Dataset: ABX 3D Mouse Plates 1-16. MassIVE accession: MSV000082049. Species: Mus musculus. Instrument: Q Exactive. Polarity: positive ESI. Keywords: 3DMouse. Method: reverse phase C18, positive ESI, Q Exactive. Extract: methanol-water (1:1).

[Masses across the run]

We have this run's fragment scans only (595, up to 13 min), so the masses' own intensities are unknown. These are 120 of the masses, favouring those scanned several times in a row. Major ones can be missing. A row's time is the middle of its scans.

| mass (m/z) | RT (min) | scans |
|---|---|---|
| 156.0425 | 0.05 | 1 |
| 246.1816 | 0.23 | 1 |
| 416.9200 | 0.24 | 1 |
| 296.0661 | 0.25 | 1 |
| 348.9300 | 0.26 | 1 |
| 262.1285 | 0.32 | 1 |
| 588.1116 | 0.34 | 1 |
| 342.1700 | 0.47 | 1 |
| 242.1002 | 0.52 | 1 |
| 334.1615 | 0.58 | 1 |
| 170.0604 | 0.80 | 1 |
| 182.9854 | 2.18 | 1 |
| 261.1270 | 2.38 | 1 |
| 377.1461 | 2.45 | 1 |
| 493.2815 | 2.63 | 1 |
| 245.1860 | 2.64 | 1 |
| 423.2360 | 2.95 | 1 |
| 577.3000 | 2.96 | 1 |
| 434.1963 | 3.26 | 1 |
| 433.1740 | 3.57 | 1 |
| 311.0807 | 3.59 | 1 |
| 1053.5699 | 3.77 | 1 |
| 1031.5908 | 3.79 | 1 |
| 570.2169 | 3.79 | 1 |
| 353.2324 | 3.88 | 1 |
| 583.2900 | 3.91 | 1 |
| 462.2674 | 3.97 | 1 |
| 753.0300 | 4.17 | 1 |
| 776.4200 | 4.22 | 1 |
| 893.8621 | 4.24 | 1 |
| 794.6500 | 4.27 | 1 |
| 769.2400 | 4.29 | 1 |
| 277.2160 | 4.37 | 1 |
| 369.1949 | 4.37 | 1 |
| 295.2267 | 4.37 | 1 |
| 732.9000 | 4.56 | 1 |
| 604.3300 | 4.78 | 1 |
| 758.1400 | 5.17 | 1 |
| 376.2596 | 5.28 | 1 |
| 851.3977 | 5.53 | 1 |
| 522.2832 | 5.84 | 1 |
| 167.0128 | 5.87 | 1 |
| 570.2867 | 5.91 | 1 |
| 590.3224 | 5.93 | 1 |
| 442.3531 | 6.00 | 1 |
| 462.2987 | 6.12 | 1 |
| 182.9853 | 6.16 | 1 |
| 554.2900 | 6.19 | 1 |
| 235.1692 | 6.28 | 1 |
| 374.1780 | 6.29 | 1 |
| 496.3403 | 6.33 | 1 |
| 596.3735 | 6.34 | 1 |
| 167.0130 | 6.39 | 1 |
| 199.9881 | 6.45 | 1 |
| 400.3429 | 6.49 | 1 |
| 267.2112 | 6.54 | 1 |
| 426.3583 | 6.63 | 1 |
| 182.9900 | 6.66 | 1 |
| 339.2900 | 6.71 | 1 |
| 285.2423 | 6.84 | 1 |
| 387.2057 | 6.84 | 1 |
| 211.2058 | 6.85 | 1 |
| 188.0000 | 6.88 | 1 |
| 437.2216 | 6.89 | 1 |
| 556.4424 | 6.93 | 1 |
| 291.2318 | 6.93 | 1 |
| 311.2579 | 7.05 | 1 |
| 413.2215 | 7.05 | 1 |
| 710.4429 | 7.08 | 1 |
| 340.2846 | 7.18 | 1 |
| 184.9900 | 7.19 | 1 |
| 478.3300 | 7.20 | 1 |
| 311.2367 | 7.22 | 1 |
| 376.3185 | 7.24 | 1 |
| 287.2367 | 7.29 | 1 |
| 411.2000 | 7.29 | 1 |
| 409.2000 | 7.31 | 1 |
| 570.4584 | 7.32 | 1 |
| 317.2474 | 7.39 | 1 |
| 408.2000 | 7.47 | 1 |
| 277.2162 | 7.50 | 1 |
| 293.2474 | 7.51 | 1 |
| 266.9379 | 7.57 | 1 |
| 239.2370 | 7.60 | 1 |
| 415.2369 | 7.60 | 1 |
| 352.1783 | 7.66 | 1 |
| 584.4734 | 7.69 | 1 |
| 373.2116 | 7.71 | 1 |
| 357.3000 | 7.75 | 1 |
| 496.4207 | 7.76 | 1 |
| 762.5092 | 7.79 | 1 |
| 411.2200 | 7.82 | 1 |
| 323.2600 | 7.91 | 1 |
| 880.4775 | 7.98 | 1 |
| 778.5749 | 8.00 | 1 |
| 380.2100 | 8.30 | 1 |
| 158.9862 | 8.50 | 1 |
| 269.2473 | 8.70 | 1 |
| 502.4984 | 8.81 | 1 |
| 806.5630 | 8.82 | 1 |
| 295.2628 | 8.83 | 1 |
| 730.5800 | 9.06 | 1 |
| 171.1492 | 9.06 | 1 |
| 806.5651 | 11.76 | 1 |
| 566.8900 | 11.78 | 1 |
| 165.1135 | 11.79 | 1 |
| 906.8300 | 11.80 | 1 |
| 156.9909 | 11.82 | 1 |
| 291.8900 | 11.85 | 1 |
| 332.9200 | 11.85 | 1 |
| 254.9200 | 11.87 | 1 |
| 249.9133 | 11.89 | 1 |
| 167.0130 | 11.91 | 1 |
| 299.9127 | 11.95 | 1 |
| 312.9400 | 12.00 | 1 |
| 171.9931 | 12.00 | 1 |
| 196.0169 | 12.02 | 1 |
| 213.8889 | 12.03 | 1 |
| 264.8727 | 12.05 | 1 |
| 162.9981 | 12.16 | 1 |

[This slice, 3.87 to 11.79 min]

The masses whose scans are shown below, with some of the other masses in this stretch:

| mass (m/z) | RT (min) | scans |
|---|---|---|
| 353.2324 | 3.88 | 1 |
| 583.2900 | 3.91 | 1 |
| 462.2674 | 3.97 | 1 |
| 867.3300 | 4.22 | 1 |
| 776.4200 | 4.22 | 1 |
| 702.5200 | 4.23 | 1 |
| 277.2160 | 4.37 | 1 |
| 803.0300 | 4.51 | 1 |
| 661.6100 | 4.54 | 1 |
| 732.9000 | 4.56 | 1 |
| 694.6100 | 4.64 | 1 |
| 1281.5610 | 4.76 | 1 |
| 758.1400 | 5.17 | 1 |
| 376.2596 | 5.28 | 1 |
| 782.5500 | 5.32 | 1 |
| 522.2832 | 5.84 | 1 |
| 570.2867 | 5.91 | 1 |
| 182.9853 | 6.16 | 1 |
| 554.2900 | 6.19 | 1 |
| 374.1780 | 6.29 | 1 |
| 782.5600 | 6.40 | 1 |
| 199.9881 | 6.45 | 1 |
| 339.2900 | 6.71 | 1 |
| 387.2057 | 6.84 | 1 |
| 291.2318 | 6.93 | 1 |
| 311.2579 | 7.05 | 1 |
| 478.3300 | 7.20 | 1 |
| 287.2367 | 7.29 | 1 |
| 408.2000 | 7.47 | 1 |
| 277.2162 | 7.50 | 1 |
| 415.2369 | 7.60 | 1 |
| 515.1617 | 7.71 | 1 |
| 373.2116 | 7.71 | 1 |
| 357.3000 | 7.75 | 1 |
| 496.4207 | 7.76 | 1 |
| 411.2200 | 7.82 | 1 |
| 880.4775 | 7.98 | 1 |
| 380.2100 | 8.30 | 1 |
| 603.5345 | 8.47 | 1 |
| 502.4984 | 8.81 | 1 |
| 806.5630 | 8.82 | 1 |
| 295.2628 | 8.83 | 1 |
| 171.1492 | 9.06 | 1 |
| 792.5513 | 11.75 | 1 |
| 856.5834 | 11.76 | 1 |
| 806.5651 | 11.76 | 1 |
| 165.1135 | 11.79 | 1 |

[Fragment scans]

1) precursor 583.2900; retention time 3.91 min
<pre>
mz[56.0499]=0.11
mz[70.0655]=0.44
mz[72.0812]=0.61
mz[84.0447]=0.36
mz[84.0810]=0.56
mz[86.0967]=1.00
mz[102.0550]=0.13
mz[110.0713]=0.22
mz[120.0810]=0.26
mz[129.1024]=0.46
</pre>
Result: Low-mass fragments fit 129.1024 C6H13N2O+, 120.0810 C8H10N+, 110.0713 C5H8N3+, 102.0550 C4H8NO2+, 86.0967 C5H12N+, 84.0810 C5H10N+, 84.0447 C4H6NO+, 72.0812 C4H10N+, 70.0655 C4H8N+, 56.0499 C3H6N+. Commonly read as 120.0810 (phenylalanine immonium), 110.0713 (histidine immonium), 86.0967 (leucine or isoleucine immonium), though other structures fit.

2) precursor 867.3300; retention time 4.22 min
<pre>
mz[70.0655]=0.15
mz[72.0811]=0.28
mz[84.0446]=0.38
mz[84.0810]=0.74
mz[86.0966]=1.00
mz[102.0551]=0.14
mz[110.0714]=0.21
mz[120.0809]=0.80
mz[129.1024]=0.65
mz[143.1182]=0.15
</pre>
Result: Low-mass fragments fit 143.1182 C7H15N2O+, 129.1024 C6H13N2O+, 120.0809 C8H10N+, 110.0714 C5H8N3+, 102.0551 C4H8NO2+, 86.0966 C5H12N+, 84.0810 C5H10N+, 84.0446 C4H6NO+, 72.0811 C4H10N+, 70.0655 C4H8N+. Commonly read as 120.0809 (phenylalanine immonium), 110.0714 (histidine immonium), 86.0966 (leucine or isoleucine immonium), though other structures fit.

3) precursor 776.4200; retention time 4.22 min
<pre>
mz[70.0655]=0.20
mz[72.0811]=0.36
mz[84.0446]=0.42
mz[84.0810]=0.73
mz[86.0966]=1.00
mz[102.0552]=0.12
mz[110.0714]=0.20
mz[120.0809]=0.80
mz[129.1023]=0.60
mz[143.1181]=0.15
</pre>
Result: Low-mass fragments fit 143.1181 C7H15N2O+, 129.1023 C6H13N2O+, 120.0809 C8H10N+, 110.0714 C5H8N3+, 102.0552 C4H8NO2+, 86.0966 C5H12N+, 84.0810 C5H10N+, 84.0446 C4H6NO+, 72.0811 C4H10N+, 70.0655 C4H8N+. Commonly read as 120.0809 (phenylalanine immonium), 110.0714 (histidine immonium), 86.0966 (leucine or isoleucine immonium), though other structures fit.

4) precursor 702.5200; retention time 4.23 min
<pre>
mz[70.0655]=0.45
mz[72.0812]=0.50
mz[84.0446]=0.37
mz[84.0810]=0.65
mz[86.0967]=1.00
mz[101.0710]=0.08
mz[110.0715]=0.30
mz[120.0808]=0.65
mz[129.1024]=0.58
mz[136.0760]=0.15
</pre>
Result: Low-mass fragments fit 136.0760 C8H10NO+, 129.1024 C6H13N2O+, 120.0808 C8H10N+, 110.0715 C5H8N3+, 101.0710 C4H9N2O+, 86.0967 C5H12N+, 84.0810 C5H10N+, 84.0446 C4H6NO+, 72.0812 C4H10N+, 70.0655 C4H8N+. Commonly read as 136.0760 (tyrosine immonium), 120.0808 (phenylalanine immonium), 110.0715 (histidine immonium), though other structures fit. Tentative formulas, best first: C44H68N3O4+, score 0.14.

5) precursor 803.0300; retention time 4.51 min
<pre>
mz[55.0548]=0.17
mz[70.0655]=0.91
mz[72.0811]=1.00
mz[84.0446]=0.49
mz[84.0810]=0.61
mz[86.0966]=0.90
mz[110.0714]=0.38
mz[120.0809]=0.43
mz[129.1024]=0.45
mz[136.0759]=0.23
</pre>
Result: Low-mass fragments fit 136.0759 C8H10NO+, 129.1024 C6H13N2O+, 120.0809 C8H10N+, 110.0714 C5H8N3+, 86.0966 C5H12N+, 84.0810 C5H10N+, 84.0446 C4H6NO+, 72.0811 C4H10N+, 70.0655 C4H8N+, 55.0548 C4H7+. Commonly read as 136.0759 (tyrosine immonium), 120.0809 (phenylalanine immonium), 110.0714 (histidine immonium), though other structures fit.

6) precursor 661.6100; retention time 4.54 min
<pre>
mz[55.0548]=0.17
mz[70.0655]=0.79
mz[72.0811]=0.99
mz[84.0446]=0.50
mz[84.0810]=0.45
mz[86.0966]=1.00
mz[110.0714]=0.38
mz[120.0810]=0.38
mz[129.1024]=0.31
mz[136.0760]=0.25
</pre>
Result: Low-mass fragments fit 136.0760 C8H10NO+, 129.1024 C6H13N2O+, 120.0810 C8H10N+, 110.0714 C5H8N3+, 86.0966 C5H12N+, 84.0810 C5H10N+, 84.0446 C4H6NO+, 72.0811 C4H10N+, 70.0655 C4H8N+, 55.0548 C4H7+. Commonly read as 136.0760 (tyrosine immonium), 120.0810 (phenylalanine immonium), 110.0714 (histidine immonium), though other structures fit. Tentative formulas, best first: C38H81N2O6+, score 0.09.

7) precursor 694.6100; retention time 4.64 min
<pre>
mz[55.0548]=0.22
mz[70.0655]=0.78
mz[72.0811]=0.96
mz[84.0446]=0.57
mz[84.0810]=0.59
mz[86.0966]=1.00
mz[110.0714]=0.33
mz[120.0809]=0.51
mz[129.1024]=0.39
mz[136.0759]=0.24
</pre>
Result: Low-mass fragments fit 136.0759 C8H10NO+, 129.1024 C6H13N2O+, 120.0809 C8H10N+, 110.0714 C5H8N3+, 86.0966 C5H12N+, 84.0810 C5H10N+, 84.0446 C4H6NO+, 72.0811 C4H10N+, 70.0655 C4H8N+, 55.0548 C4H7+. Commonly read as 136.0759 (tyrosine immonium), 120.0809 (phenylalanine immonium), 110.0714 (histidine immonium), though other structures fit. Tentative formulas, best first: C41H80N3O5+, score 0.29.

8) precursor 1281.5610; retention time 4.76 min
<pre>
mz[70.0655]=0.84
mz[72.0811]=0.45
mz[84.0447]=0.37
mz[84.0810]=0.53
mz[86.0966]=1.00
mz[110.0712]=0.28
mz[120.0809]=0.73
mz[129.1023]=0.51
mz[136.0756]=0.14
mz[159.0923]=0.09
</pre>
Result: Low-mass fragments fit 159.0923 C10H11N2+, 129.1023 C6H13N2O+, 120.0809 C8H10N+, 110.0712 C5H8N3+, 86.0966 C5H12N+, 84.0810 C5H10N+, 84.0447 C4H6NO+, 72.0811 C4H10N+, 70.0655 C4H8N+. Commonly read as 120.0809 (phenylalanine immonium), 110.0712 (histidine immonium), 86.0966 (leucine or isoleucine immonium), though other structures fit.

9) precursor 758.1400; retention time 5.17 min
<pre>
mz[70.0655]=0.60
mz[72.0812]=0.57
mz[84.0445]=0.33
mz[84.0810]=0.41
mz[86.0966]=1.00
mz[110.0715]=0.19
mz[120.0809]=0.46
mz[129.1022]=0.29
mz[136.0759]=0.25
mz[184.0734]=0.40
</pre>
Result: Low-mass fragments fit 136.0759 C8H10NO+, 129.1022 C6H13N2O+, 120.0809 C8H10N+, 110.0715 C5H8N3+, 86.0966 C5H12N+, 84.0810 C5H10N+, 84.0445 C4H6NO+, 72.0812 C4H10N+, 70.0655 C4H8N+. Commonly read as 136.0759 (tyrosine immonium), 120.0809 (phenylalanine immonium), 110.0715 (histidine immonium), though other structures fit.

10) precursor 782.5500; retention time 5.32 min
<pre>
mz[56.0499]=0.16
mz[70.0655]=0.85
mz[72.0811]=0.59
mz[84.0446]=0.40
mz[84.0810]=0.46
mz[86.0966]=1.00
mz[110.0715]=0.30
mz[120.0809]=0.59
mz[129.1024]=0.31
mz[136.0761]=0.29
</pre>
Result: Low-mass fragments fit 136.0761 C8H10NO+, 129.1024 C6H13N2O+, 120.0809 C8H10N+, 110.0715 C5H8N3+, 86.0966 C5H12N+, 84.0810 C5H10N+, 84.0446 C4H6NO+, 72.0811 C4H10N+, 70.0655 C4H8N+, 56.0499 C3H6N+. Commonly read as 136.0761 (tyrosine immonium), 120.0809 (phenylalanine immonium), 110.0715 (histidine immonium), though other structures fit.

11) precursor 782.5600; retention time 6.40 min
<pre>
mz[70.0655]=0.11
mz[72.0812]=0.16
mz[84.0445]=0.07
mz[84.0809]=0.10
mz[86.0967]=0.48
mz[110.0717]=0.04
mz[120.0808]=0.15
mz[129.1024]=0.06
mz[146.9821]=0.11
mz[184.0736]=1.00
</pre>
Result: Low-mass fragments fit 129.1024 C6H13N2O+, 120.0808 C8H10N+, 86.0967 C5H12N+, 84.0809 C5H10N+, 84.0445 C4H6NO+, 72.0812 C4H10N+, 70.0655 C4H8N+.

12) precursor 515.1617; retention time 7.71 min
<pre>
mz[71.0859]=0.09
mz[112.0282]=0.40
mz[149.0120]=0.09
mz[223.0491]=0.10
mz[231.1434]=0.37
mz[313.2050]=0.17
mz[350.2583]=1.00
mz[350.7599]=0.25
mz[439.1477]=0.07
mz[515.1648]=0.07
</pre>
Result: Low-mass fragments fit 71.0859 C5H11+.

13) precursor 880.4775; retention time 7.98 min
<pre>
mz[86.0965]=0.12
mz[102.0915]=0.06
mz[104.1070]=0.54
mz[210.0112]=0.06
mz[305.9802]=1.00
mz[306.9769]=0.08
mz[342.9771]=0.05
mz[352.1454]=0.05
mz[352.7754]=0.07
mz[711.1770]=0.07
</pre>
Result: Low-mass fragments fit 104.1070 C5H14NO+, 102.0915 C5H12NO+, 86.0965 C5H12N+. Commonly read as 104.1070 (choline), though other structures fit.

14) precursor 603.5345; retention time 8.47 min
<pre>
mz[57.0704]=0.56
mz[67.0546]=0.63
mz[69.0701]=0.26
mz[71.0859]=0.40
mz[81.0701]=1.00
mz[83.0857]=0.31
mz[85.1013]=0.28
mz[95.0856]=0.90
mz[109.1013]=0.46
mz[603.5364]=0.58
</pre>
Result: C39H71O4+; most likely C39H72O5 as [M+H-H2O]+. No structure assigned. Likely class: Glycerolipids.
Fragment ions:
m/z 57.0704 C4H9+
m/z 67.0546 C5H7+
m/z 69.0701 C5H9+
m/z 71.0859 C5H11+
m/z 81.0701 C6H9+
m/z 83.0857 C6H11+
m/z 85.1013 C6H13+
m/z 95.0856 C7H11+
m/z 109.1013 C8H13+
m/z 603.5364 C39H71O4+ (precursor)

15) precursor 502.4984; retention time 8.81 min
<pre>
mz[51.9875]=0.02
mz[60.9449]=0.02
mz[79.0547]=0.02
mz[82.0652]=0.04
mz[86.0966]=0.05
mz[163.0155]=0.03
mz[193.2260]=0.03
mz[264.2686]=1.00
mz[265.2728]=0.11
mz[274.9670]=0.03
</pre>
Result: Likely the lipid Cer 34:1;O2 (C34H67NO3, [M+H-2H2O]+).
Fragment ions:
m/z 82.0652 C5H8N+
m/z 86.0966 C5H12N+
m/z 264.2686 C18H34N+

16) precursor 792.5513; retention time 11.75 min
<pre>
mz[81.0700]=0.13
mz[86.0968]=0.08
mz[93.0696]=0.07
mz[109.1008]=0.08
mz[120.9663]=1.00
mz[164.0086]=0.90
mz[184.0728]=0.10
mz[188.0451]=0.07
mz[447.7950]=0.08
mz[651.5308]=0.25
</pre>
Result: Ion formula C43H80NNaO8P+; adduct and structure open. Likely class: Glycerophospholipids.
Fragment ions:
m/z 81.0700 C6H9+
m/z 86.0968 C5H12N+
m/z 93.0696 C7H9+
m/z 109.1008 C8H13+
m/z 164.0086 C2H8NNaO4P+
m/z 188.0451 C5H12NNaO3P+
m/z 651.5308 C41H72NaO4+

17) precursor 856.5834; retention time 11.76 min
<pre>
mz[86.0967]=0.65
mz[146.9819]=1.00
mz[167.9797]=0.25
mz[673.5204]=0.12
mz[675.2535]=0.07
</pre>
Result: C48H84NNaO8P+; most likely C48H84NO8P as [M+Na]+. No structure assigned. Likely class: Glycerophospholipids. This scan alone may not settle the call.
Fragment ions:
m/z 86.0967 C5H12N+
m/z 146.9819 C2H5NaO4P+

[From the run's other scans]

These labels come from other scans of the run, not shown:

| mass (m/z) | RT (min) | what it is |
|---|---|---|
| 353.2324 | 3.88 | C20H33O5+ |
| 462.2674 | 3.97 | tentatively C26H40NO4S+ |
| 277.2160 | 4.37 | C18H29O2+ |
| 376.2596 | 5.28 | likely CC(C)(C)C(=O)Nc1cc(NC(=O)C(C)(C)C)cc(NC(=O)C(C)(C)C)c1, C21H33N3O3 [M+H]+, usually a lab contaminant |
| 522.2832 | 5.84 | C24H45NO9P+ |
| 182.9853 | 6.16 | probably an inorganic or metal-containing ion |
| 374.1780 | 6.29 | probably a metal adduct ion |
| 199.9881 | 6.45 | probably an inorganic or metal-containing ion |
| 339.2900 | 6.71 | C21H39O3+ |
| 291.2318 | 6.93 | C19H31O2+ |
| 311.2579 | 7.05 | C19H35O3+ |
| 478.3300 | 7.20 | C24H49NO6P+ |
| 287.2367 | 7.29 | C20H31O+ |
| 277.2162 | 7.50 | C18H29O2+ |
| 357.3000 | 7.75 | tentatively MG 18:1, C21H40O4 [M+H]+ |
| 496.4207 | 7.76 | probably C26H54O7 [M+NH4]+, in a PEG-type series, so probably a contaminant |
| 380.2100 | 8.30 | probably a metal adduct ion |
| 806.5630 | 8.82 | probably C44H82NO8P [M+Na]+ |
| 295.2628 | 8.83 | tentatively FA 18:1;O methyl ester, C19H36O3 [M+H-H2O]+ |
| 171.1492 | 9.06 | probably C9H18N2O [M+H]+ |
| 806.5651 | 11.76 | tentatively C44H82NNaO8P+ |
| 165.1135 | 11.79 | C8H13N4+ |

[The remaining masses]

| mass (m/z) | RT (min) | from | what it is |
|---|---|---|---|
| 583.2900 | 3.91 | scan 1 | unknown |
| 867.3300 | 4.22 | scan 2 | unknown |
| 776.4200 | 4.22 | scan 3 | unknown |
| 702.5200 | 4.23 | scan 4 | unknown |
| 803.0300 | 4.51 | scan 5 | unknown |
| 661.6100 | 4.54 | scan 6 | unknown |
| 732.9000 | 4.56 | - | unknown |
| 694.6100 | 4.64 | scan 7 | unknown |
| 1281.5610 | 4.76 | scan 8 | unknown |
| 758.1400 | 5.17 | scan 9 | unknown |
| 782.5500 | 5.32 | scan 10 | unknown |
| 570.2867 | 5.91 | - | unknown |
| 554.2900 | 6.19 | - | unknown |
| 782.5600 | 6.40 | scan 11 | unknown |
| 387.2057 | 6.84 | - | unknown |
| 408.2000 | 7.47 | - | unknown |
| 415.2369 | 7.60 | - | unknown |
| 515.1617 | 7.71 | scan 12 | unknown |
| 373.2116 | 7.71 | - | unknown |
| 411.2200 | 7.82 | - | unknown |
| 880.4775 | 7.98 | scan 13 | unknown |
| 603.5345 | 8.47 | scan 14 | probably C39H72O5 [M+H-H2O]+ |
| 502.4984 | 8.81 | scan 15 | likely Cer 34:1;O2, C34H67NO3 [M+H-2H2O]+ |
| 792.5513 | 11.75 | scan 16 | C43H80NNaO8P+ |
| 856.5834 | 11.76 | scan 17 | probably C48H84NO8P [M+Na]+ |